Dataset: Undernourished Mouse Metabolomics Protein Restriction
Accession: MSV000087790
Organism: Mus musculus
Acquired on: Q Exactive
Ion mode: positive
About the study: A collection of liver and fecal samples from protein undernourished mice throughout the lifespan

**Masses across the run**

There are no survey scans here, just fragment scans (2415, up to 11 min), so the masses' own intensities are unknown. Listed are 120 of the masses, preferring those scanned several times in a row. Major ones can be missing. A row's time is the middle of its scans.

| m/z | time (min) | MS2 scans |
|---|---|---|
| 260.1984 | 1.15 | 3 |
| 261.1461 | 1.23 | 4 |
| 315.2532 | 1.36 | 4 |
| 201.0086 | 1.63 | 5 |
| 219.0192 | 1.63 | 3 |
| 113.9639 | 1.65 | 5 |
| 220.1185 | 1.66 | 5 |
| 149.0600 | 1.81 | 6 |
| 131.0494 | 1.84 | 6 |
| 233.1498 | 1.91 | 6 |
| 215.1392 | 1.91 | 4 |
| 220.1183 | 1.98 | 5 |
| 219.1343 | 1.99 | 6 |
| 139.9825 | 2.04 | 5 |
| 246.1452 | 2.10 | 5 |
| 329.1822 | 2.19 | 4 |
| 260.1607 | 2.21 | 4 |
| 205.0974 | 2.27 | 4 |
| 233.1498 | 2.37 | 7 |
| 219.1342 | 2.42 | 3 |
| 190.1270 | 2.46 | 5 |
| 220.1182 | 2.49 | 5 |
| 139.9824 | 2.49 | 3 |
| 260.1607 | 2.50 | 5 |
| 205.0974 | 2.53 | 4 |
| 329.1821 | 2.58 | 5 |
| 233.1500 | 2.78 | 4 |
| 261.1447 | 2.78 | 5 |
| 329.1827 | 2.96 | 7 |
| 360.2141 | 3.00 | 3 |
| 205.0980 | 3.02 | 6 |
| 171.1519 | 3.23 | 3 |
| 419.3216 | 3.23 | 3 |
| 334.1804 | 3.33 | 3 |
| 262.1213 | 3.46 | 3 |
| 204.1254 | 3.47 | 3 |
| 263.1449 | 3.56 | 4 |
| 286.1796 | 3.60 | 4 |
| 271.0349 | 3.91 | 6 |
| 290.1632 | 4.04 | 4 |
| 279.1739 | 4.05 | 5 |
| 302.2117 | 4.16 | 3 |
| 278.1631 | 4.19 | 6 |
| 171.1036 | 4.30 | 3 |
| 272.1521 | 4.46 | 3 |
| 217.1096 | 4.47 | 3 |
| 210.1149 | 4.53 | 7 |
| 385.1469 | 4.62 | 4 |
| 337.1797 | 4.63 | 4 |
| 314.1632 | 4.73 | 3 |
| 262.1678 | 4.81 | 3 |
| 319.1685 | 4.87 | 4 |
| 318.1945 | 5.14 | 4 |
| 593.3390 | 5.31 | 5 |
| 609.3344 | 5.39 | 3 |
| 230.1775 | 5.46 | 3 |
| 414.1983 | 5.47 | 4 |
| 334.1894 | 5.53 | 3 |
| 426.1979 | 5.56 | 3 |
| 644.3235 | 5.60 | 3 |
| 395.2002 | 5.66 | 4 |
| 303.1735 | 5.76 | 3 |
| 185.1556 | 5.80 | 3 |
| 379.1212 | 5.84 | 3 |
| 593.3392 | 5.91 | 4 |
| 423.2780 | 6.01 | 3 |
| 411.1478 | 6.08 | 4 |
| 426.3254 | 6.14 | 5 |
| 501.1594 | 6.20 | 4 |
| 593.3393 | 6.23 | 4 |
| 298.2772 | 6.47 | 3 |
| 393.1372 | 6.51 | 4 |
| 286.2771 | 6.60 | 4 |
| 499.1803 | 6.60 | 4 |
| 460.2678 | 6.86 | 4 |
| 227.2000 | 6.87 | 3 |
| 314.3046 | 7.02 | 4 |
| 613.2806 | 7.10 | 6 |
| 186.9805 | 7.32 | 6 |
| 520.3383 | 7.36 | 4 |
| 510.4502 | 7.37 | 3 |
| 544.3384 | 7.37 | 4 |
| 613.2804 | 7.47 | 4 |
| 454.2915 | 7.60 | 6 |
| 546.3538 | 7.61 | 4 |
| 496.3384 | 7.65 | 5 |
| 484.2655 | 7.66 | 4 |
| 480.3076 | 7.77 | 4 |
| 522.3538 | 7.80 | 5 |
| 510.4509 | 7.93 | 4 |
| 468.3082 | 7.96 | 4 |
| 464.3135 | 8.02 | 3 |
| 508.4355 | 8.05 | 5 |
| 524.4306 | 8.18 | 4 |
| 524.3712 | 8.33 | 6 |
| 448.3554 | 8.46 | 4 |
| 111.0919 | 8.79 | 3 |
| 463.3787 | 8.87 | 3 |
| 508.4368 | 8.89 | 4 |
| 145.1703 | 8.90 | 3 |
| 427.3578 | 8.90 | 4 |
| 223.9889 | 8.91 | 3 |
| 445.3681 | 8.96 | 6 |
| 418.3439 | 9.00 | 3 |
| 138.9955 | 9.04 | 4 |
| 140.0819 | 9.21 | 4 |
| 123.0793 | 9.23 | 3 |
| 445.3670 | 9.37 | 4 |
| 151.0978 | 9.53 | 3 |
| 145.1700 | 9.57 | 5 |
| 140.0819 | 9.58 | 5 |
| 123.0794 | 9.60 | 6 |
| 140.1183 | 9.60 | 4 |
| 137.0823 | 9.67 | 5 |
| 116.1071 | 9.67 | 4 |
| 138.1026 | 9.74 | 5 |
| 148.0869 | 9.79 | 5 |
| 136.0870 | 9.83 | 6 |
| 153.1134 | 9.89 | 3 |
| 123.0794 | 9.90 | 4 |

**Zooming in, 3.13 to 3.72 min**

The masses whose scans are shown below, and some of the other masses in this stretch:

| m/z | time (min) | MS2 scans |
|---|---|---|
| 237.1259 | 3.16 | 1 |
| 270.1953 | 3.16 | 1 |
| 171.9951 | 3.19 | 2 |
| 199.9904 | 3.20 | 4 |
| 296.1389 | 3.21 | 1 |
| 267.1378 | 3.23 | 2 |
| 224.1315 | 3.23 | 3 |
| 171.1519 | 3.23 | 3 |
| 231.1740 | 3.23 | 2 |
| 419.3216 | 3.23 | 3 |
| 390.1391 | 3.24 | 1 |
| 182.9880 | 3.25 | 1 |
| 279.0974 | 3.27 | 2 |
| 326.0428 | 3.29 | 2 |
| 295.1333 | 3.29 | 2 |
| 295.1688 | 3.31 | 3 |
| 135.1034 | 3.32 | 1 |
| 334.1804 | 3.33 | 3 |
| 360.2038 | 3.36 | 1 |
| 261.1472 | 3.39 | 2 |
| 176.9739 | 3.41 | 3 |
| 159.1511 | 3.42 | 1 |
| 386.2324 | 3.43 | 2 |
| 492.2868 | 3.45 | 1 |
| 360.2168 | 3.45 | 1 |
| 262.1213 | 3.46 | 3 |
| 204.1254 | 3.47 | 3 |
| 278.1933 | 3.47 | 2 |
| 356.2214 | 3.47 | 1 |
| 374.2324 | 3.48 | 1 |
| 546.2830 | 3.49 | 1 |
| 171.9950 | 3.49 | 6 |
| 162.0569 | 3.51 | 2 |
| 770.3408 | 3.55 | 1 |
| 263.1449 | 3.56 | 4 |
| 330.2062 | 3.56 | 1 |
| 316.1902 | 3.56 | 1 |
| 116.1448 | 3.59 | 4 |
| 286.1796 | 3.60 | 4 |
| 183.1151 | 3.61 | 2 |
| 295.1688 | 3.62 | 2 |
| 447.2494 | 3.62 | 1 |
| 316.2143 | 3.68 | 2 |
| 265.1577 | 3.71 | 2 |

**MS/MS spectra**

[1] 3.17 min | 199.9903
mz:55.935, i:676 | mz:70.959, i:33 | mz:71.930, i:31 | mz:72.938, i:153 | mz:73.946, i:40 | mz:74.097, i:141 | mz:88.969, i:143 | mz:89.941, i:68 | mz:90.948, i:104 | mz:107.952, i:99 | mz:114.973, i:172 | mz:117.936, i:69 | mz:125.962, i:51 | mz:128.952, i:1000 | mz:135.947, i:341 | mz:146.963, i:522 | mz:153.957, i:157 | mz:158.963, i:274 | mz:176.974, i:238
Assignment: Likely inorganic or metal-containing ion. Confidence 0.80.

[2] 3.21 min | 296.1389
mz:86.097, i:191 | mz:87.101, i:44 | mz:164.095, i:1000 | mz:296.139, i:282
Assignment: Likely formula C12H17N5O4 ([M+H]+, ion C12H18N5O4+). This scan alone may not settle the call. Confidence 0.74.
Possible structures for C12H17N5O4 [M+H]+ (probability): N6,N6-Dimethyladenosine, CN(C)c1ncnc2c1ncn2C1OC(CO)C(O)C1O: 28% | something else: 72%
Peak formulas, by exact mass: 296.139 precursor | 86.097 C5H12N+

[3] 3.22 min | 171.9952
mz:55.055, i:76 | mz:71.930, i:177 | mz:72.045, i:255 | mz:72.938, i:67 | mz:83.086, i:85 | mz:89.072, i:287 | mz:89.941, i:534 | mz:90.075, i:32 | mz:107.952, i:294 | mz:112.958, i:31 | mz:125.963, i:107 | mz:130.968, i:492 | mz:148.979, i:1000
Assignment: Likely inorganic or metal-containing ion. Confidence 0.80.

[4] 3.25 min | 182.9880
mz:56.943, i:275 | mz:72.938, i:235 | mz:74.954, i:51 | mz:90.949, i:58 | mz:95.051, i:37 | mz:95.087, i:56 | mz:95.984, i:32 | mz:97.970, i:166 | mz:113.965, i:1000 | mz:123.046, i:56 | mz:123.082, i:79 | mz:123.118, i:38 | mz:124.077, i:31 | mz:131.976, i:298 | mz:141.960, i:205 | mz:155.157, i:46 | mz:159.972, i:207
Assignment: Likely inorganic or metal-containing ion. Confidence 0.80.

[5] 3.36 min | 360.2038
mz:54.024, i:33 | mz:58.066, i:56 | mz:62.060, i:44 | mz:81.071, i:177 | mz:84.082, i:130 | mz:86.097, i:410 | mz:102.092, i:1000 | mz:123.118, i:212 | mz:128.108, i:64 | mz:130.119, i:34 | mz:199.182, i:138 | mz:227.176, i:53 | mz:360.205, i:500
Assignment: Likely formula C17H29NO7 ([M+H]+, ion C17H30NO7+). This scan alone may not settle the call. Confidence 0.82.
Possible structures for C17H29NO7 [M+H]+ (probability): CC1(C)CC(OC(=O)CC(CC(=O)O)C(=O)O)CC(C)(C)N1CCO (in silico): 11% | something else: 89%
Peak formulas, by exact mass: 360.205 precursor | 128.108 C7H14NO+ | 123.118 C9H15+ | 102.092 C5H12NO+ | 86.097 C5H12N+ | 84.082 C5H10N+ | 81.071 C6H9+ | 62.060 C2H8NO+ | 58.066 C3H8N+

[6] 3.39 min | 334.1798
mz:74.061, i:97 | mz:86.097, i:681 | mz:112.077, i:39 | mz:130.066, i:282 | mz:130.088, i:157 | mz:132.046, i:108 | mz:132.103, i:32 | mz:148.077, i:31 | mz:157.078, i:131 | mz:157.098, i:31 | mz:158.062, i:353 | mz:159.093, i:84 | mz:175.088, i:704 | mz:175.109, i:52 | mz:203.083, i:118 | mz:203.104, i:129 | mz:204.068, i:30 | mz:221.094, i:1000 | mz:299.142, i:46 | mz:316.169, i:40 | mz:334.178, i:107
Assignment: Tentative composition C17H24N3O4+. This scan alone may not settle the call. Confidence 0.66.
Possible structures for C17H23N3O4 [M+H]+ (probability): CC(C)CC(NC(=O)C(N)CC1C(=O)Nc2ccccc21)C(=O)O: 9% | CC(C)CC(N)C(=O)NC(CC1C(=O)Nc2ccccc21)C(=O)O (in silico): 5% | something else: 86%
Peak formulas, by exact mass: 334.178 precursor | 299.142 C17H19N2O3+ loss of H2O + NH3 | 175.109 C7H15N2O3+ loss of C10H9NO | 175.088 C10H11N2O+ loss of C7H13NO3 | 159.093 C10H11N2+ loss of C7H13NO4 | 158.062 C10H8NO+ loss of C7H16N2O3 | 157.078 C10H9N2+ loss of C7H15NO4 | 132.046 C8H6NO+ | 130.088 C6H12NO2+ | 130.066 C9H8N+ | 86.097 C5H12N+ | 74.061 C3H8NO+

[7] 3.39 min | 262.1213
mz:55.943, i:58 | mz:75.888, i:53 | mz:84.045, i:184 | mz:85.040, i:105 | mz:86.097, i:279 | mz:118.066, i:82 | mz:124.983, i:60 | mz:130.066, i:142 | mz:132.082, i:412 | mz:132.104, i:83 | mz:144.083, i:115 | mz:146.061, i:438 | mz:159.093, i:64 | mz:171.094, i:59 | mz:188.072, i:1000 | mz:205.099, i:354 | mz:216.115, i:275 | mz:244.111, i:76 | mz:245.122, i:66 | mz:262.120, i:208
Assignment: Tentative composition C10H20N3O3S+. Confidence 0.73.
Peak formulas, by exact mass: 262.120 precursor | 244.111 C10H18N3O2S+ loss of H2O | 216.115 C9H18N3OS+ loss of CH2O2 | 205.099 C8H17N2O2S+ loss of C2H3NO | 188.072 C8H14NO2S+ loss of C2H6N2O | 171.094 C8H15N2S+ loss of C2H5NO3 | 159.093 C10H11N2+ | 146.061 C9H8NO+ | 132.104 C6H14NO2+ loss of C4H6N2OS | 132.082 C9H10N+ | 130.066 C9H8N+ | 118.066 C8H8N+ | 86.097 C5H12N+ loss of C5H8N2O3S | 85.040 C3H5N2O+ loss of C7H15NO2S | 84.045 C4H6NO+ loss of C6H14N2O2S

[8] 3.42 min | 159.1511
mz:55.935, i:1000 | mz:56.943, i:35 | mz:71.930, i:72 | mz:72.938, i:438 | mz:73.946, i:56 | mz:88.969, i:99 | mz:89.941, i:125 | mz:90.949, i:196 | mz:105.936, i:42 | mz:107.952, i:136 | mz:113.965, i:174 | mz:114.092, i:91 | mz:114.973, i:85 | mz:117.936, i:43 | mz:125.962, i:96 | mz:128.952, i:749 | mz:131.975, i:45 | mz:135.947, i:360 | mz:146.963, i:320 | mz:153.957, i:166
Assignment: Likely inorganic or metal-containing ion. Confidence 0.80.

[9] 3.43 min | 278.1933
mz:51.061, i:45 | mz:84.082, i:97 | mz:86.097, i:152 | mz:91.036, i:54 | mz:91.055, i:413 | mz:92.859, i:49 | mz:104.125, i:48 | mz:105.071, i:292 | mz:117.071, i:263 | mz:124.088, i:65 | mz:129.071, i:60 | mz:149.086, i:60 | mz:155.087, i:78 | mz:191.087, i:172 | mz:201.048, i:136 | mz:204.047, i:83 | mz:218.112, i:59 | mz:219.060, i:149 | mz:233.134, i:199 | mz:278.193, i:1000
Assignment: Likely formula C17H27NS ([M+H]+, ion C17H28NS+). Confidence 0.73.
Peak formulas, by exact mass: 278.193 precursor | 233.134 C15H21S+ loss of C2H7N | 191.087 C12H15S+ loss of C5H13N | 155.087 C9H15S+ loss of C8H13N | 129.071 C10H9+ | 117.071 C9H9+ loss of C8H19NS | 105.071 C8H9+ loss of C9H19NS | 91.055 C7H7+ loss of C10H21NS | 86.097 C5H12N+ loss of C12H16S | 84.082 C5H10N+ loss of C12H18S

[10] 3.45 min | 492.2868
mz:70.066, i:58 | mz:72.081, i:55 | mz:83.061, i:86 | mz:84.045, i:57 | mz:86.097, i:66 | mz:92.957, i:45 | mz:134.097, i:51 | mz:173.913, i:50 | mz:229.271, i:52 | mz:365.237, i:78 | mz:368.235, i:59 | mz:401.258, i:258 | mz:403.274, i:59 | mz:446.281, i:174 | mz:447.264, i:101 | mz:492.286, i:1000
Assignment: Tentative composition C24H38N5O6+. This scan alone may not settle the call. Confidence 0.66.
Peak formulas, by exact mass: 492.286 precursor | 447.264 C23H35N4O5+ loss of CH3NO | 446.281 C23H36N5O4+ loss of CH2O2 | 403.274 C22H35N4O3+ loss of C2H3NO3 | 401.258 C22H33N4O3+ loss of C2H5NO3 | 368.235 C22H30N3O2+ loss of C2H8N2O4 | 134.097 C9H12N+ | 86.097 C5H12N+ | 84.045 C4H6NO+ | 83.061 C4H7N2+ | 72.081 C4H10N+ | 70.066 C4H8N+

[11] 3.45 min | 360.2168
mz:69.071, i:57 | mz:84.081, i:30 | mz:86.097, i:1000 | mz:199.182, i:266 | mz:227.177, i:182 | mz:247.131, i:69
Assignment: Likely formula C16H29N3O6 ([M+H]+, ion C16H30N3O6+). Confidence 1.00.
Possible structures for C16H29N3O6 [M+H]+ (probability): Ile-Ile-Asp, CCC(C)C(N)C(=O)NC(C(=O)NC(CC(=O)O)C(=O)O)C(C)CC: 11% | Ile-Leu-Asp, CCC(C)C(N)C(=O)NC(CC(C)C)C(=O)NC(CC(=O)O)C(=O)O: 9% | Leu-Ile-Asp, CCC(C)C(NC(=O)C(N)CC(C)C)C(=O)NC(CC(=O)O)C(=O)O: 8% | Leu-Leu-Asp, CC(C)CC(N)C(=O)NC(CC(C)C)C(=O)NC(CC(=O)O)C(=O)O: 6% | something else: 66%
Peak formulas, by exact mass: 227.177 C12H23N2O2+ loss of C4H7NO4 | 199.182 C11H23N2O+ loss of C5H7NO5 | 86.097 C5H12N+ | 69.071 C5H9+

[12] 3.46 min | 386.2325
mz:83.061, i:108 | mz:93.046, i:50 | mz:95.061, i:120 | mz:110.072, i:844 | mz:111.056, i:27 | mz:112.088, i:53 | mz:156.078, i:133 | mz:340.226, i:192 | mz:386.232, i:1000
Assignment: Tentative composition C18H32N3O6+. Confidence 0.89. Likely class: Carboxylic acids and derivatives.
Peak formulas, by exact mass: 386.232 precursor | 340.226 C17H30N3O4+ loss of CH2O2 | 112.088 C5H10N3+ | 110.072 C5H8N3+ | 95.061 C5H7N2+ | 93.046 C5H5N2+ | 83.061 C4H7N2+

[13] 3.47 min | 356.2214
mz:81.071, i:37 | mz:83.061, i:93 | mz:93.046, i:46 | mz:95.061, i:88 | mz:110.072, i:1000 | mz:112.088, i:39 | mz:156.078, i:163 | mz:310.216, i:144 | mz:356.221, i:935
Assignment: Tentative composition C17H30N3O5+. This scan alone may not settle the call. Confidence 0.80.
Peak formulas, by exact mass: 356.221 precursor | 310.216 C16H28N3O3+ loss of CH2O2 | 110.072 C5H8N3+ | 95.061 C5H7N2+ | 93.046 C5H5N2+ | 83.061 C4H7N2+

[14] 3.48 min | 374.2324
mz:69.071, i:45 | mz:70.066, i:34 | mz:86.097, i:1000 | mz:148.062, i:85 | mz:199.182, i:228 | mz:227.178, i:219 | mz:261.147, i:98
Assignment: Likely formula C17H31N3O6 ([M+H]+, ion C17H32N3O6+). This scan alone may not settle the call. Confidence 0.76.
Possible structures for C17H31N3O6 [M+H]+ (probability): Ile-Ile-Glu, CCC(C)C(N)C(=O)NC(C(=O)NC(CCC(=O)O)C(=O)O)C(C)CC: 12% | Leu-Leu-Glu, CC(C)CC(N)C(=O)NC(CC(C)C)C(=O)NC(CCC(=O)O)C(=O)O: 7% | Ile-Leu-Glu, CCC(C)C(N)C(=O)NC(CC(C)C)C(=O)NC(CCC(=O)O)C(=O)O: 5% | Leu-Ile-Glu, CCC(C)C(NC(=O)C(N)CC(C)C)C(=O)NC(CCC(=O)O)C(=O)O: 4% | something else: 72%
Peak formulas, by exact mass: 227.178 C12H23N2O2+ loss of C5H9NO4 | 199.182 C11H23N2O+ loss of C6H9NO5 | 148.062 C5H10NO4+ | 86.097 C5H12N+ | 69.071 C5H9+

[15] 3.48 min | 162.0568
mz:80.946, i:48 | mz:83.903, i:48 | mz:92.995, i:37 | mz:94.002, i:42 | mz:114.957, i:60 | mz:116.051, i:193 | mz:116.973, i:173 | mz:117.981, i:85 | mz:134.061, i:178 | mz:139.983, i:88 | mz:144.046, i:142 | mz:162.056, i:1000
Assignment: Tentative composition C6H12NO2S+.

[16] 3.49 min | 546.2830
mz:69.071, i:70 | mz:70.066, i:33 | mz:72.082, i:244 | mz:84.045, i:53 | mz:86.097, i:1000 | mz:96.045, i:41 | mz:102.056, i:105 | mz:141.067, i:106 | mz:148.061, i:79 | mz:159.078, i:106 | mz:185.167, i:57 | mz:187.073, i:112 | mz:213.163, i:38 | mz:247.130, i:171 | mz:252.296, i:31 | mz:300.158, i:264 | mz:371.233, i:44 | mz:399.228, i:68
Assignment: Likely formula C23H39N5O10 ([M+H]+, ion C23H40N5O10+). This scan alone may not settle the call. Confidence 0.80.
Peak formulas, by exact mass: 187.073 C7H11N2O4+ | 185.167 C10H21N2O+ | 159.078 C6H11N2O3+ | 141.067 C6H9N2O2+ | 102.056 C4H8NO2+ | 96.045 C5H6NO+ | 86.097 C5H12N+ | 84.045 C4H6NO+ | 72.082 C4H10N+ | 69.071 C5H9+

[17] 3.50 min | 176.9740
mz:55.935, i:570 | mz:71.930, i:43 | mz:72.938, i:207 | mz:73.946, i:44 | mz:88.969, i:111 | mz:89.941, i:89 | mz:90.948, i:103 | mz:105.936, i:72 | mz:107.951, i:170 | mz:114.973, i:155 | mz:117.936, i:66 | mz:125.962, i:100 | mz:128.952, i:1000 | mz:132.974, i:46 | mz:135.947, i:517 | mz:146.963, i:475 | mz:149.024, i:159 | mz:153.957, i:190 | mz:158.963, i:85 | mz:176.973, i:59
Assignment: Likely inorganic or metal-containing ion. Confidence 0.80.

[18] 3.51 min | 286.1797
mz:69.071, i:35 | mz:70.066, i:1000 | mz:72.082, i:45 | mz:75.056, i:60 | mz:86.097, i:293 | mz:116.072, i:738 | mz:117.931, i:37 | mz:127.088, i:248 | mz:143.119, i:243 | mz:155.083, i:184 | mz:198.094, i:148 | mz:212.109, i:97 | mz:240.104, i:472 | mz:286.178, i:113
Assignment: Tentative composition C13H24N3O4+. This scan alone may not settle the call. Confidence 0.58.
Possible structures for C13H23N3O4 [M+H]+ (probability): Gly-Ile-Pro, CCC(C)C(NC(=O)CN)C(=O)N1CCCC1C(=O)O: 25% | something else: 75%
Peak formulas, by exact mass: 286.178 precursor | 155.083 C7H11N2O2+ loss of C6H13NO2 | 143.119 C7H15N2O+ loss of C6H9NO3 | 127.088 C6H11N2O+ loss of C7H13NO3 | 116.072 C5H10NO2+ loss of C8H14N2O2 | 86.097 C5H12N+ | 75.056 C2H7N2O+ | 72.082 C4H10N+ | 70.066 C4H8N+

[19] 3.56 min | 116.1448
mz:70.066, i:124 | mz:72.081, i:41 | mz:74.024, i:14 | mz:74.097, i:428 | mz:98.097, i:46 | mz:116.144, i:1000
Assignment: Likely formula C7H17N ([M+H]+, ion C7H18N+). Confidence 0.75. Likely class: Organonitrogen compounds. This scan alone may not settle the call.
Possible structures for C7H17N [M+H]+ (probability): Butylisopropylamine, CCCCNC(C)C: 14% | methanidyl(dipropyl)azanium, [CH2-][NH+](CCC)CCC: 3% | something else: 83%
Peak formulas, by exact mass: 116.144 precursor | 74.097 C4H12N+ loss of C3H6 | 72.081 C4H10N+ loss of C3H8

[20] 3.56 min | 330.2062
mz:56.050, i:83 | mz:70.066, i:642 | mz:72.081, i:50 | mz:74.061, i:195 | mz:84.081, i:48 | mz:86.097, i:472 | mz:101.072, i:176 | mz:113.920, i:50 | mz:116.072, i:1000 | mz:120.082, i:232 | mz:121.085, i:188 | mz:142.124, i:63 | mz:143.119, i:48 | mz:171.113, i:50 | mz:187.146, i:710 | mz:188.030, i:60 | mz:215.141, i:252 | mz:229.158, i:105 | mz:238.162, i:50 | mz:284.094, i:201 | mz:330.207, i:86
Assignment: Likely formula C15H27N3O5 ([M+H]+, ion C15H28N3O5+). Confidence 0.97. Likely class: Carboxylic acids and derivatives.
Possible structures for C15H27N3O5 [M+H]+ (probability): Thr-Ile-Pro, CCC(C)C(NC(=O)C(N)C(C)O)C(=O)N1CCCC1C(=O)O: 17% | Thr-Leu-Pro, CC(C)CC(NC(=O)C(N)C(C)O)C(=O)N1CCCC1C(=O)O: 9% | something else: 74%
Peak formulas, by exact mass: 238.162 C10H24NO5+ loss of C5H4N2 | 215.141 C10H19N2O3+ loss of C5H9NO2 | 188.030 C5H6N3O5+ loss of C10H22 | 171.113 C8H15N2O2+ loss of C7H13NO3 | 143.119 C7H15N2O+ loss of C8H13NO4 | 142.124 C8H16NO+ loss of C7H12N2O4 | 121.085 C5H13O3+ | 120.082 C8H10N+ | 116.072 C5H10NO2+ | 101.072 C4H9N2O+ | 86.097 C5H12N+ | 84.081 C5H10N+ | 74.061 C3H8NO+ | 72.081 C4H10N+ | 70.066 C4H8N+ | 56.050 C3H6N+

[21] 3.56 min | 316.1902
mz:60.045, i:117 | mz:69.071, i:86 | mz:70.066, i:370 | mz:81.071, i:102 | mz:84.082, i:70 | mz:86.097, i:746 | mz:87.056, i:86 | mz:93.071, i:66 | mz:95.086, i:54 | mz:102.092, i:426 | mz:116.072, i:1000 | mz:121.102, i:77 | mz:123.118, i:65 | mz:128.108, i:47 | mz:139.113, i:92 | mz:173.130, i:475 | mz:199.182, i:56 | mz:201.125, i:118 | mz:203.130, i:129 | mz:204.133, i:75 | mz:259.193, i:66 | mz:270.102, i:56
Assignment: Likely formula C14H25N3O5 ([M+H]+, ion C14H26N3O5+). Confidence 0.97.
Possible structures for C14H25N3O5 [M+H]+ (probability): Ser-Ile-Pro, CCC(C)C(NC(=O)C(N)CO)C(=O)N1CCCC1C(=O)O: 5% | Ser-Leu-Pro, CC(C)CC(NC(=O)C(N)CO)C(=O)N1CCCC1C(=O)O: 4% | Leu-Ser-Pro, CC(C)CC(N)C(=O)NC(CO)C(=O)N1CCCC1C(=O)O: 3% | something else: 88%
Peak formulas, by exact mass: 204.133 C8H18N3O3+ loss of C6H8O2 | 203.130 C10H19O4+ loss of C4H7N3O | 201.125 C9H17N2O3+ loss of C5H9NO2 | 199.182 C11H23N2O+ loss of C3H3NO4 | 173.130 C8H17N2O2+ loss of C6H9NO3 | 139.113 C9H15O+ loss of C5H11N3O4 | 128.108 C7H14NO+ loss of C7H12N2O4 | 123.118 C9H15+ loss of C5H11N3O5 | 121.102 C9H13+ loss of C5H13N3O5 | 116.072 C5H10NO2+ | 102.092 C5H12NO+ | 95.086 C7H11+ | 93.071 C7H9+ | 87.056 C3H7N2O+ | 86.097 C5H12N+ | 84.082 C5H10N+ | 81.071 C6H9+ | 70.066 C4H8N+ | 69.071 C5H9+ | 60.045 C2H6NO+

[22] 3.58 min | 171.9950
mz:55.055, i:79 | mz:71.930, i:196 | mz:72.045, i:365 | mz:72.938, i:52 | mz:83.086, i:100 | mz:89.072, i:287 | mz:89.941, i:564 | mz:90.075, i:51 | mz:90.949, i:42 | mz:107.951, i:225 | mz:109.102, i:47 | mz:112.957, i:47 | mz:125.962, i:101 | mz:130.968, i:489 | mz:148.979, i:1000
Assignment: Likely inorganic or metal-containing ion. Confidence 0.80.

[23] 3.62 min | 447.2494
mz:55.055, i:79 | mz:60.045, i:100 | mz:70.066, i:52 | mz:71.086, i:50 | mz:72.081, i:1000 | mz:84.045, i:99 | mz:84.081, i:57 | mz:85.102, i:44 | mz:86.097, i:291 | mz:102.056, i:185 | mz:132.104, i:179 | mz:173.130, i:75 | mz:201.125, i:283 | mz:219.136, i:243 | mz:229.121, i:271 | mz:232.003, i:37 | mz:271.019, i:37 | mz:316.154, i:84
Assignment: Tentative composition C19H35N4O8+. This scan alone may not settle the call. Confidence 0.62.
Peak formulas, by exact mass: 173.130 C8H17N2O2+ | 132.104 C6H14NO2+ | 102.056 C4H8NO2+ | 86.097 C5H12N+ | 85.102 C6H13+ | 84.081 C5H10N+ | 84.045 C4H6NO+ | 72.081 C4H10N+ | 71.086 C5H11+ | 70.066 C4H8N+ | 60.045 C2H6NO+ | 55.055 C4H7+

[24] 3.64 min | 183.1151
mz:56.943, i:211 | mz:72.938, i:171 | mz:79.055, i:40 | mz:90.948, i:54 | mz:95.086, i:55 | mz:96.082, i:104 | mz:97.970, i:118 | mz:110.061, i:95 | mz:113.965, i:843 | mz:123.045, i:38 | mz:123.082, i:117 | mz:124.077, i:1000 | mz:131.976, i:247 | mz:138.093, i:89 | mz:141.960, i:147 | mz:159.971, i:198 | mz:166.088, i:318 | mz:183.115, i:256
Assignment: Tentative composition C14H15+. May be an in-source fragment. Much of the strong signal is not assigned to this ion.

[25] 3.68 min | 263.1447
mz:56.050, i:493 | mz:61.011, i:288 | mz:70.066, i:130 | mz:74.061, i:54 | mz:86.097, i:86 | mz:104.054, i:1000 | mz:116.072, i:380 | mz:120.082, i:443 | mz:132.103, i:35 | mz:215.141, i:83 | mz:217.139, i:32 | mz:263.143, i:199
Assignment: Likely formula C11H22N2O3S ([M+H]+, ion C11H23N2O3S+). This scan alone may not settle the call. Confidence 0.80.
Peak formulas, by exact mass: 263.143 precursor | 215.141 C10H19N2O3+ loss of CH4S | 120.082 C8H10N+ | 116.072 C5H10NO2+ loss of C6H13NOS | 104.054 C4H10NS+ loss of C7H13NO3 | 86.097 C5H12N+ loss of C6H11NO3S | 74.061 C3H8NO+ loss of C8H15NO2S | 70.066 C4H8N+ loss of C7H15NO3S | 61.011 C2H5S+ | 56.050 C3H6N+

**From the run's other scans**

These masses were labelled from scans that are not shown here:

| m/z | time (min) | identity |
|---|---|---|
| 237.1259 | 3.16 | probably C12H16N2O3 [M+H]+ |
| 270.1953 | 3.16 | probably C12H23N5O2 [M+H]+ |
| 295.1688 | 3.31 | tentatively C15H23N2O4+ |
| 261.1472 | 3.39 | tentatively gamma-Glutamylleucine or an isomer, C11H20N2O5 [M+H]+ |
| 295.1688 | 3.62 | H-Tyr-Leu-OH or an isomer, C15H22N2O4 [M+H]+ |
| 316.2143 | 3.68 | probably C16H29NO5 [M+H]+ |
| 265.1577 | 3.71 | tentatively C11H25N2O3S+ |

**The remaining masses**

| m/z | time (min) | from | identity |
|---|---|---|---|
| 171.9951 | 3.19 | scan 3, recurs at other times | probably an inorganic or metal-containing ion (perhaps background, or a peak's tail) |
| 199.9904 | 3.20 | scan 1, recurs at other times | probably an inorganic or metal-containing ion (perhaps background, or a peak's tail) |
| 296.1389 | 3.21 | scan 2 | probably C12H17N5O4 [M+H]+ |
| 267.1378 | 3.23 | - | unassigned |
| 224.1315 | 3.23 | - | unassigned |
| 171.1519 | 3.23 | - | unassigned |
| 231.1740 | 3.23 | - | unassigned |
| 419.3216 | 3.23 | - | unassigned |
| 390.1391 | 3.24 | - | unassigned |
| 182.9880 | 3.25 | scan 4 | probably an inorganic or metal-containing ion |
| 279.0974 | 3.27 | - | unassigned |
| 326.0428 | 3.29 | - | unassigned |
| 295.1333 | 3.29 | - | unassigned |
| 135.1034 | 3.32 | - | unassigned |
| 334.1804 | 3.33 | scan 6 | tentatively C17H24N3O4+ |
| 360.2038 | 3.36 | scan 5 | probably C17H29NO7 [M+H]+ |
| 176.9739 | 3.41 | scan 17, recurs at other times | probably an inorganic or metal-containing ion (perhaps background, or a peak's tail) |
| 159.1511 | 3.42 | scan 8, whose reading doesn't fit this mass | unassigned |
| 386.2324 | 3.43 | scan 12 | tentatively C18H32N3O6+ |
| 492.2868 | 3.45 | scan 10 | tentatively C24H38N5O6+ |
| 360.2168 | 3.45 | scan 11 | probably C16H29N3O6 [M+H]+ |
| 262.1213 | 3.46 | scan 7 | tentatively C10H20N3O3S+ |
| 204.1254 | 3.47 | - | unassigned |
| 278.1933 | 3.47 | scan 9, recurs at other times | probably C17H27NS [M+H]+ (perhaps background, or a peak's tail) |
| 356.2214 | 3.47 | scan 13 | tentatively C17H30N3O5+ |
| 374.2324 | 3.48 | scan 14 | probably C17H31N3O6 [M+H]+ |
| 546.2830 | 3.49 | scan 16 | probably C23H39N5O10 [M+H]+ |
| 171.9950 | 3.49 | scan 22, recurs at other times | probably an inorganic or metal-containing ion (perhaps background, or a peak's tail) |
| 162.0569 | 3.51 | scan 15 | tentatively C6H12NO2S+ |
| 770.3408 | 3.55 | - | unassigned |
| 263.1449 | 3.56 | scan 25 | probably C11H22N2O3S [M+H]+ |
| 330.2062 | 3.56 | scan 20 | probably C15H27N3O5 [M+H]+ |
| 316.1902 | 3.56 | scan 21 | probably C14H25N3O5 [M+H]+ |
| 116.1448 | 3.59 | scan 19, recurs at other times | probably C7H17N [M+H]+ (perhaps background, or a peak's tail) |
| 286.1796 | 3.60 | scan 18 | tentatively C13H24N3O4+ |
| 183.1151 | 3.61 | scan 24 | tentatively C14H15+ (the spectrum may be mixed) |
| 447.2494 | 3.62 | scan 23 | tentatively C19H35N4O8+ |